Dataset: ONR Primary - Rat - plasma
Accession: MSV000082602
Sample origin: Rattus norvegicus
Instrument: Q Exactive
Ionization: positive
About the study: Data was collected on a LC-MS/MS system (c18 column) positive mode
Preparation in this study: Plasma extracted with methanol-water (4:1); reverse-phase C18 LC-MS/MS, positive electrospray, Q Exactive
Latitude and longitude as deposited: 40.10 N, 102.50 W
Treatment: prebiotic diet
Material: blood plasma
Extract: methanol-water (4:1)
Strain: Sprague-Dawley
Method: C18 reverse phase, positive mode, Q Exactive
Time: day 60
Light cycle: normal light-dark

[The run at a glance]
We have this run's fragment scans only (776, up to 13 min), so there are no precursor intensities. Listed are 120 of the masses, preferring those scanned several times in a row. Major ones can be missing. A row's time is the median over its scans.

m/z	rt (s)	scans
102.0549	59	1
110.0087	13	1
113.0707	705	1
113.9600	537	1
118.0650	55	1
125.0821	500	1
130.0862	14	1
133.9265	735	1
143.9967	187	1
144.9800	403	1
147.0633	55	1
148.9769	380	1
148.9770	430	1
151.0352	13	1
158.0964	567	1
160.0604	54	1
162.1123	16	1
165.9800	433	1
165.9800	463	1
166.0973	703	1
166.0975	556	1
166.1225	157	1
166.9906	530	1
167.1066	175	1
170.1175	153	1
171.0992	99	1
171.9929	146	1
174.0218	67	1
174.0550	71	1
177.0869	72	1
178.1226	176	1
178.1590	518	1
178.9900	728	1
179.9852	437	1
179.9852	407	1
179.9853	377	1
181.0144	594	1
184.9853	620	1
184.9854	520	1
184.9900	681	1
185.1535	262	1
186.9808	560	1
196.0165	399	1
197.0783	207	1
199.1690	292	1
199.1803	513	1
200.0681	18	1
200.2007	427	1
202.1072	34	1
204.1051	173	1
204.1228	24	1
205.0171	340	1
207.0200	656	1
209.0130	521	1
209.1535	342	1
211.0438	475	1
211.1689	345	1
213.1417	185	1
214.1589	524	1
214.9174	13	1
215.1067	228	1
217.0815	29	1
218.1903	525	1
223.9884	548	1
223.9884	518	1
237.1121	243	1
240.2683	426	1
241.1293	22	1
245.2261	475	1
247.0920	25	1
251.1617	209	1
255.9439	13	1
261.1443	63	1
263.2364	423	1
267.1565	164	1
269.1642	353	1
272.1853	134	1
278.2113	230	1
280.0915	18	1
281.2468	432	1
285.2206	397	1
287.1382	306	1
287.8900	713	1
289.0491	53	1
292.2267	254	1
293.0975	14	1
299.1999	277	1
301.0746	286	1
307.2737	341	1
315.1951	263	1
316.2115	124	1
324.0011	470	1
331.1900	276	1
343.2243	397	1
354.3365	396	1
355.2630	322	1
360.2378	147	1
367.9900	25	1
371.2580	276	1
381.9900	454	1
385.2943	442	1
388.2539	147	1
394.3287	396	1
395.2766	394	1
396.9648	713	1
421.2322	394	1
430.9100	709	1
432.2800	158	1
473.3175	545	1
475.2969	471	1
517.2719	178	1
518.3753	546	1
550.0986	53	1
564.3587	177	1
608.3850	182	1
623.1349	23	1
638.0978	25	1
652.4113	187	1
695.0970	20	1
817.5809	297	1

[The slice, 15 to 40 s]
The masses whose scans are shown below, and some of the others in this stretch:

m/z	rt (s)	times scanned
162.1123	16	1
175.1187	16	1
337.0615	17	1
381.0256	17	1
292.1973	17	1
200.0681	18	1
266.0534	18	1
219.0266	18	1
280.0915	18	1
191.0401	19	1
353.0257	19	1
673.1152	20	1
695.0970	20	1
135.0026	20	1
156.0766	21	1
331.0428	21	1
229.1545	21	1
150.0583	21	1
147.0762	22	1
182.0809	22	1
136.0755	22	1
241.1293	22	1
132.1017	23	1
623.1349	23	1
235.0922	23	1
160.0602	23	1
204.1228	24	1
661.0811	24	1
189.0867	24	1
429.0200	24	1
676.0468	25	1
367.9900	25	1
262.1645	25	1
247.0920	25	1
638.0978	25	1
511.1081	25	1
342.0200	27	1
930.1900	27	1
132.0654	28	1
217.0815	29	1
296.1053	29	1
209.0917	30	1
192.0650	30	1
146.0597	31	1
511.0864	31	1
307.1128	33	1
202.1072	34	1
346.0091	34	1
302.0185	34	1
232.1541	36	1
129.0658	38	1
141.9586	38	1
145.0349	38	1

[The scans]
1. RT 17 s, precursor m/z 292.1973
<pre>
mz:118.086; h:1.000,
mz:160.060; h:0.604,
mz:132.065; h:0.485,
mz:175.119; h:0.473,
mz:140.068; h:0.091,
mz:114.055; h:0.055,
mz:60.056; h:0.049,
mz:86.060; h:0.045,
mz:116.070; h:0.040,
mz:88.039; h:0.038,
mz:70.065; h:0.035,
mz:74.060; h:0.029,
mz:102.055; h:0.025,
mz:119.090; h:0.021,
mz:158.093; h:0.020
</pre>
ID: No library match. Formula: undetermined.

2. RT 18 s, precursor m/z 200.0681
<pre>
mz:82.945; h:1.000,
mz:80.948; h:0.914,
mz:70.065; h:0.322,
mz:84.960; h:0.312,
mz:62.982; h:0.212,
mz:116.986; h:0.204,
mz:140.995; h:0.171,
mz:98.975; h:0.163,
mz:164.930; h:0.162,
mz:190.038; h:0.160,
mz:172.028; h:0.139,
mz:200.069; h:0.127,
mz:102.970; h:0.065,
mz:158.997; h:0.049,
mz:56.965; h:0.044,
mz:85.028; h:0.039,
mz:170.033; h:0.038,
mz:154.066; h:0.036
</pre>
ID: The ion is C7H15KNO3+. Another ion of the same compound would help confirm this.

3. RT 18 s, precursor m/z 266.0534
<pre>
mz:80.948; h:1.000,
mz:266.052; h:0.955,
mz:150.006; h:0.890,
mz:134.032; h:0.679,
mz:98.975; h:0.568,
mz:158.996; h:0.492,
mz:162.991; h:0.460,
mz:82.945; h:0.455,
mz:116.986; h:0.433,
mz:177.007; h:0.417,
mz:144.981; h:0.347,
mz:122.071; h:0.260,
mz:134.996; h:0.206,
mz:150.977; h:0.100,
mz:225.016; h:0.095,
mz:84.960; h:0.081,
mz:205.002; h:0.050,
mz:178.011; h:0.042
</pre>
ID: The ion is C9H13KN3O4+. Class: Pyrimidine nucleosides.
Peaks:
m/z 116.986 C4H2KN2+ (loss of C5H11NO4)
m/z 122.071 C6H8N3+ (loss of C3H5KO4)
m/z 134.996 C4H4KN2O+ (loss of C5H9NO3)
m/z 150.006 C4H5KN3O+ (loss of C5H8O3)
m/z 158.996 C6H4KN2O+ (loss of C3H9NO3)
m/z 162.991 C5H4KN2O2+ (loss of C4H9NO2)
m/z 266.052 precursor

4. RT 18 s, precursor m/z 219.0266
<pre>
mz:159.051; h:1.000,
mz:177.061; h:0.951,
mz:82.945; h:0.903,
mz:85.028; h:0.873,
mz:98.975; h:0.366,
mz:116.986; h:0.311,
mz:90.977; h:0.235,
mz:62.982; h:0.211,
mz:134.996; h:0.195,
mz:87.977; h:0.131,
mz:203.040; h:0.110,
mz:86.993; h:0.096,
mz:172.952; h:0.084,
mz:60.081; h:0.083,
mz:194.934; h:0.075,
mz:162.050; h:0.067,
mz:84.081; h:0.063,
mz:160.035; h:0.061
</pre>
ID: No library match. Formula: undetermined. Low-mass fragments fit 85.028 C4H5O2+.

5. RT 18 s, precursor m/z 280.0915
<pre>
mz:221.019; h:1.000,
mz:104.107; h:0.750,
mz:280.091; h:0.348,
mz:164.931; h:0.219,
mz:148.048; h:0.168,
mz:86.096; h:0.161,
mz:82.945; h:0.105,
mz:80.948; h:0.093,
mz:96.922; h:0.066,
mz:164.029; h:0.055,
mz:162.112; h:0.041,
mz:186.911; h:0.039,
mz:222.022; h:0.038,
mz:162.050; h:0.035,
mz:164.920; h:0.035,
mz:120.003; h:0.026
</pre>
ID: [M+Na]+ of C8H20NO6P, probably Glycero-3-phosphocholine, C[N+](C)(C)CCOP(=O)([O-])OCC(O)CO.
Candidates for C8H20NO6P [M+Na]+, with the chance of each:
Glycero-3-phosphocholine, C[N+](C)(C)CCOP(=O)([O-])OCC(O)CO (0.86)
beta-glycerylphosphocholine, C[N+](C)(C)CCOP(=O)([O-])OC(CO)CO (0.03)
other (0.11)
Peaks:
m/z 86.096 C5H12N+ (loss of C3H8NaO6P)
m/z 104.107 C5H14NO+ choline
m/z 162.112 C7H16NO3+ (loss of CH4NaO3P)
m/z 221.019 C5H11NaO6P+ (loss of C3H9N)
m/z 280.091 precursor

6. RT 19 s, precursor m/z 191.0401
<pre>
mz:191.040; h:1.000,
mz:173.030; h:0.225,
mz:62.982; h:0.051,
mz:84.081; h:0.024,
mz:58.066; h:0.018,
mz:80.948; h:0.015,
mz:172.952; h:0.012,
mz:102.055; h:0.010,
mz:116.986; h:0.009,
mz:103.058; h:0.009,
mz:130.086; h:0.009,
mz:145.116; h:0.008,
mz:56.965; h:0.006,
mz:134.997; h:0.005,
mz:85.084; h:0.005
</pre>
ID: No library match. Formula: undetermined. Losses from the precursor: H2O to 173.030.

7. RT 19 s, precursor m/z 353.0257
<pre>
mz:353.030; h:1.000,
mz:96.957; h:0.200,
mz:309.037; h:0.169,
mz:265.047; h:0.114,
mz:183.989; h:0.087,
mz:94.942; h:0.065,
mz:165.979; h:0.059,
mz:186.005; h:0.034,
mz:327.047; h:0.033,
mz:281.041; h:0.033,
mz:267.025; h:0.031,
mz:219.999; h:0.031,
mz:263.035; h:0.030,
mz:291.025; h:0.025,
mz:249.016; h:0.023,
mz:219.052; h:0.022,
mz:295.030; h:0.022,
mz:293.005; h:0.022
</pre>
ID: Reads as calcium adduct ion (CaC10H14N2O8Na+).

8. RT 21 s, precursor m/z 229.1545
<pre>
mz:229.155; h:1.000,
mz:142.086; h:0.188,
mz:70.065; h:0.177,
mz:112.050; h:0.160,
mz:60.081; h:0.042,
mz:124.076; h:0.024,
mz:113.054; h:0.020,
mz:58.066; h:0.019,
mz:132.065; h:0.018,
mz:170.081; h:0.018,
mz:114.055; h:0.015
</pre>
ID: [M]+ of C11H21N2O3, probably Tmap, CC(C(=O)N1CCCC1C(=O)[O-])[N+](C)(C)C.
Candidates for C11H20N2O3 [M]+, with the chance of each:
Tmap, CC(C(=O)N1CCCC1C(=O)[O-])[N+](C)(C)C (0.71)
other (0.29)
Peaks:
m/z 58.066 C3H8N+ (loss of C8H13NO3)
m/z 60.081 C3H10N+ protonated trimethylamine
m/z 70.065 C4H8N+ pyrrolinium (proline/pyrrolidine immonium)
m/z 124.076 C7H10NO+ (loss of C4H11NO2)
m/z 132.065 C5H10NO3+ (loss of C6H11N)
m/z 142.086 C7H12NO2+ (loss of C4H9NO)
m/z 170.081 C8H12NO3+ (loss of C3H9N)
m/z 229.155 precursor

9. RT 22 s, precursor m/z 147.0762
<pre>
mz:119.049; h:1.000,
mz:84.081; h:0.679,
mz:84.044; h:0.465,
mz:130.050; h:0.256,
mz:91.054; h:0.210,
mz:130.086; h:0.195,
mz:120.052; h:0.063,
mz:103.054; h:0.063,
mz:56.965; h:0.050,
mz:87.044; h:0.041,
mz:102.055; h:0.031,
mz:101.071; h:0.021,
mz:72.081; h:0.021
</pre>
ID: The ion is C5H11N2O3+.

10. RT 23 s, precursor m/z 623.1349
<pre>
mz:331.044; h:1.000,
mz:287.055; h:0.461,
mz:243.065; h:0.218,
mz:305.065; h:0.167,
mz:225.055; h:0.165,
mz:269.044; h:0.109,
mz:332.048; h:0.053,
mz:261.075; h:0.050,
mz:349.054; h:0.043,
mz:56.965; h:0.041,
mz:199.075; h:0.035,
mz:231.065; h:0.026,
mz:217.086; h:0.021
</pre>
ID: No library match. Formula candidates: C26H27N2O16+, score 0.32.

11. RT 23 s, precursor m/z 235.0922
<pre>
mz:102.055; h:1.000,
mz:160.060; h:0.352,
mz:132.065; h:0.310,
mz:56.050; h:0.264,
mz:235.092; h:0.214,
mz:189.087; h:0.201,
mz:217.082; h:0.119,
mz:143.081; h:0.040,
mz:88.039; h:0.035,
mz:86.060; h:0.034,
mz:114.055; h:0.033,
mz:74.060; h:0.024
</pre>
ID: Tentatively Ethylenediaminetriacetic acid, O=C(O)CNCCN(CC(=O)O)CC(=O)O or a related isomer (C8H14N2O6, [M+H]+). Class: Carboxylic acids and derivatives.
Candidates for C8H14N2O6 [M+H]+, with the chance of each:
Ethylenediaminetriacetic acid, O=C(O)CNCCN(CC(=O)O)CC(=O)O (0.41)
other (0.59)
Peaks:
m/z 56.050 C3H6N+ (loss of C5H9NO6)
m/z 102.055 C4H8NO2+ (loss of C4H7NO4)
m/z 132.065 C5H10NO3+ (loss of C3H5NO3)
m/z 143.081 C6H11N2O2+ (loss of C2H4O4)
m/z 160.060 C6H10NO4+ (loss of C2H5NO2)
m/z 189.087 C7H13N2O4+ (loss of CH2O2)
m/z 217.082 C8H13N2O5+ (loss of H2O)
m/z 235.092 precursor

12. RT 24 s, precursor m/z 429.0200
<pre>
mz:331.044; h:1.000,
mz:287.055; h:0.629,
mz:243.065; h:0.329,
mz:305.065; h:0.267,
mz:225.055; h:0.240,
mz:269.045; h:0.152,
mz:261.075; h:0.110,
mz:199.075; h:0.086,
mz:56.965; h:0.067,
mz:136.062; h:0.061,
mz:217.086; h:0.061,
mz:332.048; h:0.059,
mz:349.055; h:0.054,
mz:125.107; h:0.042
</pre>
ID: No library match. Formula candidates: C10H15N4O11P2+, score 0.63. The first would be C10H14N4O11P2 as [M+H]+. Assuming C10H15N4O11P2+: fragment formulas: 349.055 C10H14N4O8P+, 331.044 C10H12N4O7P+, 305.065 C9H14N4O6P+, 287.055 C9H12N4O5P+, 269.045 C7H15N2O5P2+, 261.075 C8H14N4O4P+, 243.065 C8H12N4O3P+, 125.107 C7H13N2+. Losses from the precursor: H3PO4 to 331.044.

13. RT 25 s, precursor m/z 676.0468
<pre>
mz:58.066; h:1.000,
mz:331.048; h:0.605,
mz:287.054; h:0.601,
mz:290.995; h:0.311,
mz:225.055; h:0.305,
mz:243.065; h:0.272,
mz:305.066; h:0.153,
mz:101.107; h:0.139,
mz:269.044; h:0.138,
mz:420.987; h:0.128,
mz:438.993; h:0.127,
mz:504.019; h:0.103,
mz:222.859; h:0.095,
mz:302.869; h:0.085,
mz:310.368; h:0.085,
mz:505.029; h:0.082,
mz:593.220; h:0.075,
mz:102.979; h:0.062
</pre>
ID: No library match. Formula: undetermined. Low-mass fragments fit 101.107 C5H13N2+, 58.066 C3H8N+.

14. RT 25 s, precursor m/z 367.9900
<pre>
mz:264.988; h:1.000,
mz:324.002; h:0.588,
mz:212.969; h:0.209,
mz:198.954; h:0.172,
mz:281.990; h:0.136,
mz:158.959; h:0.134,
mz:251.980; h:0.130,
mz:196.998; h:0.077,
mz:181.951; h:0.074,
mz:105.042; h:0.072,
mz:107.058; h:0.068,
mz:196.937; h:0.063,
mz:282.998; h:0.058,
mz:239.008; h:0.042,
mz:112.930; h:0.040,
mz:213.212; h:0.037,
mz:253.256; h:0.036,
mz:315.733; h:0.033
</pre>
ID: Reads as iron adduct ion (FeC9H14NO11+).

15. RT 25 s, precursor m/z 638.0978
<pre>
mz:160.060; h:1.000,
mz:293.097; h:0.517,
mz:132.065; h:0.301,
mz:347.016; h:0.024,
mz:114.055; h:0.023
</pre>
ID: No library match. Formula: undetermined. Low-mass fragments fit 160.060 C6H10NO4+, 132.065 C5H10NO3+.

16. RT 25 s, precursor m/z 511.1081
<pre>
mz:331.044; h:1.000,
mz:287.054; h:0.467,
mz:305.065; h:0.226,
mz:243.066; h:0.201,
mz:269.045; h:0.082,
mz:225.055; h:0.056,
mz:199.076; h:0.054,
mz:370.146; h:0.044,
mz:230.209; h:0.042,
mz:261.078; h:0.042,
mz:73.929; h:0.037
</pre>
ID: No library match. Formula candidates: C22H23O14+, score 0.90. The first would be C22H22O14 as [M+H]+. Assuming C22H23O14+: assigned product ions: 331.044 C16H11O8+, 305.065 C15H13O7+, 287.054 C15H11O6+, 269.045 C15H9O5+, 243.066 C14H11O4+, 225.055 C14H9O3+, 199.076 C13H11O2+. Losses from the precursor: C6H12O6 to 331.044.

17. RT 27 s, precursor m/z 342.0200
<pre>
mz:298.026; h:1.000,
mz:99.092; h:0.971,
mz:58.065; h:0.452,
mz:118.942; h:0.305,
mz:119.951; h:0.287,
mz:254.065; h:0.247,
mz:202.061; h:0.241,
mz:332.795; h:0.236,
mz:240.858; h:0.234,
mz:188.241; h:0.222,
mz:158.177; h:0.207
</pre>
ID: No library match. Formula: undetermined. Low-mass fragments fit 99.092 C5H11N2+, 58.065 C3H8N+.

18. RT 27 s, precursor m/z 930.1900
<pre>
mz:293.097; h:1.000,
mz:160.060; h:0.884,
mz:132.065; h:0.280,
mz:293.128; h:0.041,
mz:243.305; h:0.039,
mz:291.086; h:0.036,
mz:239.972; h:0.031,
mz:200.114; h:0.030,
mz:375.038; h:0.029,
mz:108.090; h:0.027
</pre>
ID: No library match. Formula: undetermined. Low-mass fragments fit 160.060 C6H10NO4+, 132.065 C5H10NO3+.

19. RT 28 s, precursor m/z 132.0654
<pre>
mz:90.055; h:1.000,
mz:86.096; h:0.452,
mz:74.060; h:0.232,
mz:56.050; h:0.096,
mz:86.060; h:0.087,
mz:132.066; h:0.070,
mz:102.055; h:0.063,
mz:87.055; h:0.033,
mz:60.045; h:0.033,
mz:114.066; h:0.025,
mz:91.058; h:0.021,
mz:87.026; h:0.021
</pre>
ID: Tentatively N-acetylalanine, CC(=O)NC(C)C(=O)O (C5H9NO3, [M+H]+).
Candidates for C5H9NO3 [M+H]+, with the chance of each:
N-acetylalanine, CC(=O)NC(C)C(=O)O (0.51)
other (0.49)
Peaks:
m/z 56.050 C3H6N+ (loss of C2H4O3)
m/z 74.060 C3H8NO+ (loss of C2H2O2)
m/z 86.060 C4H8NO+ (loss of CH2O2)
m/z 90.055 C3H8NO2+ (loss of C2H2O)
m/z 102.055 C4H8NO2+ (loss of CH2O)
m/z 132.066 precursor

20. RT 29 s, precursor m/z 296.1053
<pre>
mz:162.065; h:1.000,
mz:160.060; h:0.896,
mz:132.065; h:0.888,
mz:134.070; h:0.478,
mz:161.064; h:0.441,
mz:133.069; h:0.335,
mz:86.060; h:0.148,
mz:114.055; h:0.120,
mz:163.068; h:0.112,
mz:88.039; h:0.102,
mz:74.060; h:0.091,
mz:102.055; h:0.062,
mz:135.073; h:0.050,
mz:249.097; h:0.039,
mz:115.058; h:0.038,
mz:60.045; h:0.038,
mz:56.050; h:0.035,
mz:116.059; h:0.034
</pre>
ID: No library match. Formula: undetermined. Low-mass fragments fit 132.065 C5H10NO3+, 114.055 C5H8NO2+, 102.055 C4H8NO2+, 88.039 C3H6NO2+, 86.060 C4H8NO+, 74.060 C3H8NO+.

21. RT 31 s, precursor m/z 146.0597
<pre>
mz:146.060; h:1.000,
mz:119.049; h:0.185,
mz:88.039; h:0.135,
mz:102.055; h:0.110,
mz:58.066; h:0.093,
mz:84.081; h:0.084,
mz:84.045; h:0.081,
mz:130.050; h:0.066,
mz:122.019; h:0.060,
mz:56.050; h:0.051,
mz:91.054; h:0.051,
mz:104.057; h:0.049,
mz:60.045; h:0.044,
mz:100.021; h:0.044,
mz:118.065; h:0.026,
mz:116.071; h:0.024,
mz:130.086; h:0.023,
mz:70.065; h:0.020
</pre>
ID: Tentative composition C9H8NO+. May be an in-source fragment.

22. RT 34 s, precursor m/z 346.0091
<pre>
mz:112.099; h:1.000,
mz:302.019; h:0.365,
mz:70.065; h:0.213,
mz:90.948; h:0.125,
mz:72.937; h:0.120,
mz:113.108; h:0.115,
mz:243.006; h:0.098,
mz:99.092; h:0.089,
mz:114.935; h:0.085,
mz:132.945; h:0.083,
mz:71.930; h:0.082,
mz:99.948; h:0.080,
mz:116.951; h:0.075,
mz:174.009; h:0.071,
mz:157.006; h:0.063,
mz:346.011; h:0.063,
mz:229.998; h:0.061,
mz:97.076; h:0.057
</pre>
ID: Reads as iron adduct ion (FeC10H14N2O8+).

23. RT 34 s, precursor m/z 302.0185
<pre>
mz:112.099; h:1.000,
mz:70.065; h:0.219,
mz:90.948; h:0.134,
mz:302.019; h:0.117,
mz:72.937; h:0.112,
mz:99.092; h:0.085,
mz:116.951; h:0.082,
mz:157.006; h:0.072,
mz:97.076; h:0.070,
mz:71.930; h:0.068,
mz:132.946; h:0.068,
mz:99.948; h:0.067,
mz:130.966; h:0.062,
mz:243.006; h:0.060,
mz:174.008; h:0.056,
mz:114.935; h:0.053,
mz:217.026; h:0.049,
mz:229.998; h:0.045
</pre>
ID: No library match. Formula: undetermined. Low-mass fragments fit 99.092 C5H11N2+, 97.076 C5H9N2+, 70.065 C4H8N+.

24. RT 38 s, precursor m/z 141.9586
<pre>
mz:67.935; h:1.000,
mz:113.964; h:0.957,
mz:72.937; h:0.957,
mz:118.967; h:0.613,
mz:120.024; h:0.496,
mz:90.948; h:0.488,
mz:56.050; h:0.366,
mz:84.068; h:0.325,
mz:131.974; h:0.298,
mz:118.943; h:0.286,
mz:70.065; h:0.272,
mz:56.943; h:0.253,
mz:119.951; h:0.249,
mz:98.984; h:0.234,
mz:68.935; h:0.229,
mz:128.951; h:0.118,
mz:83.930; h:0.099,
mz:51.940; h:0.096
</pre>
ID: Reads as inorganic or metal-containing ion.

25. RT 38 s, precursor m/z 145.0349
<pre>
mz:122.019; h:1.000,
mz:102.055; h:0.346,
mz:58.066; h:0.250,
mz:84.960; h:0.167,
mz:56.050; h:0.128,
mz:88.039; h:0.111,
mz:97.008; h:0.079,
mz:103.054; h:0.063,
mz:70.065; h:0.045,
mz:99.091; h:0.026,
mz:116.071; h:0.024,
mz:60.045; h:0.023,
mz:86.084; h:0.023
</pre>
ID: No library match. Formula: undetermined. Low-mass fragments fit 88.039 C3H6NO2+.

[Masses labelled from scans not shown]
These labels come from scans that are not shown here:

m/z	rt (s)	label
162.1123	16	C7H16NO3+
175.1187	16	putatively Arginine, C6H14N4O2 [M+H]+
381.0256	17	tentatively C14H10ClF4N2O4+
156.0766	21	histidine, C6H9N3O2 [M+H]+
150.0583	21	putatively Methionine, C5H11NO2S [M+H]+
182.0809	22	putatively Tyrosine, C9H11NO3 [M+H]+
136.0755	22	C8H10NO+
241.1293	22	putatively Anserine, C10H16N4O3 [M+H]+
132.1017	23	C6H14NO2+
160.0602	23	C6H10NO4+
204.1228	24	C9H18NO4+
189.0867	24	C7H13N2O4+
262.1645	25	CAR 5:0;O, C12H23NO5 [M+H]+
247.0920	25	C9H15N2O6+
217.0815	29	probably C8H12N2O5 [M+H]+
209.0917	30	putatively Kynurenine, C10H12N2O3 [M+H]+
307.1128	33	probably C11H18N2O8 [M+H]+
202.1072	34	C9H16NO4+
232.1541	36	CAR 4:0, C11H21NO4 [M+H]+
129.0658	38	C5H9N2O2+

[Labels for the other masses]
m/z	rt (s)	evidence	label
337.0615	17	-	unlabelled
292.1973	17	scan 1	unlabelled
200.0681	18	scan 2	probably C7H15KNO3+
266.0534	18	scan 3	C9H13KN3O4+
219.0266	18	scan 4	unlabelled
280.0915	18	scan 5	likely Glycero-3-phosphocholine, C8H20NO6P [M+Na]+
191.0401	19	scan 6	unlabelled
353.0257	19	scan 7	probably a calcium adduct ion
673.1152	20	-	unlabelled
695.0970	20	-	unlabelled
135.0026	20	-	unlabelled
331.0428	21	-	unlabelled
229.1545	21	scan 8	likely Tmap, C11H21N2O3 [M]+
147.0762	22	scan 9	probably C5H11N2O3+
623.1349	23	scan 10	unlabelled
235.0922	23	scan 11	tentatively Ethylenediaminetriacetic acid or an isomer, C8H14N2O6 [M+H]+
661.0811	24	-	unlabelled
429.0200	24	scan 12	unlabelled
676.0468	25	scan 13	unlabelled
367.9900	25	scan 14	probably an iron adduct ion
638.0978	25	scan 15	unlabelled
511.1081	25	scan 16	unlabelled
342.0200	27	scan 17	unlabelled
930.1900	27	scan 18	unlabelled
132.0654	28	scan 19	tentatively N-acetylalanine, C5H9NO3 [M+H]+
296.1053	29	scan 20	unlabelled
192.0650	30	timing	probably [M+H-NH3]+ of the molecule that gives 209.0917 (putatively Kynurenine)
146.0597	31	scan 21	tentatively C9H8NO+
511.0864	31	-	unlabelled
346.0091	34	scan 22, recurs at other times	probably an iron adduct ion (perhaps background, or a peak's tail)
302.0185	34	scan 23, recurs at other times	unlabelled (perhaps background, or a peak's tail)
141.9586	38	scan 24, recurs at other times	probably an inorganic or metal-containing ion (perhaps background, or a peak's tail)
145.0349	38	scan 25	unlabelled

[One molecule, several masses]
- At 30 s, 2 masses probably come from one molecule, putatively Kynurenine (C10H12N2O3): 209.0917 [M+H]+ and 192.0650 [M+H-NH3]+.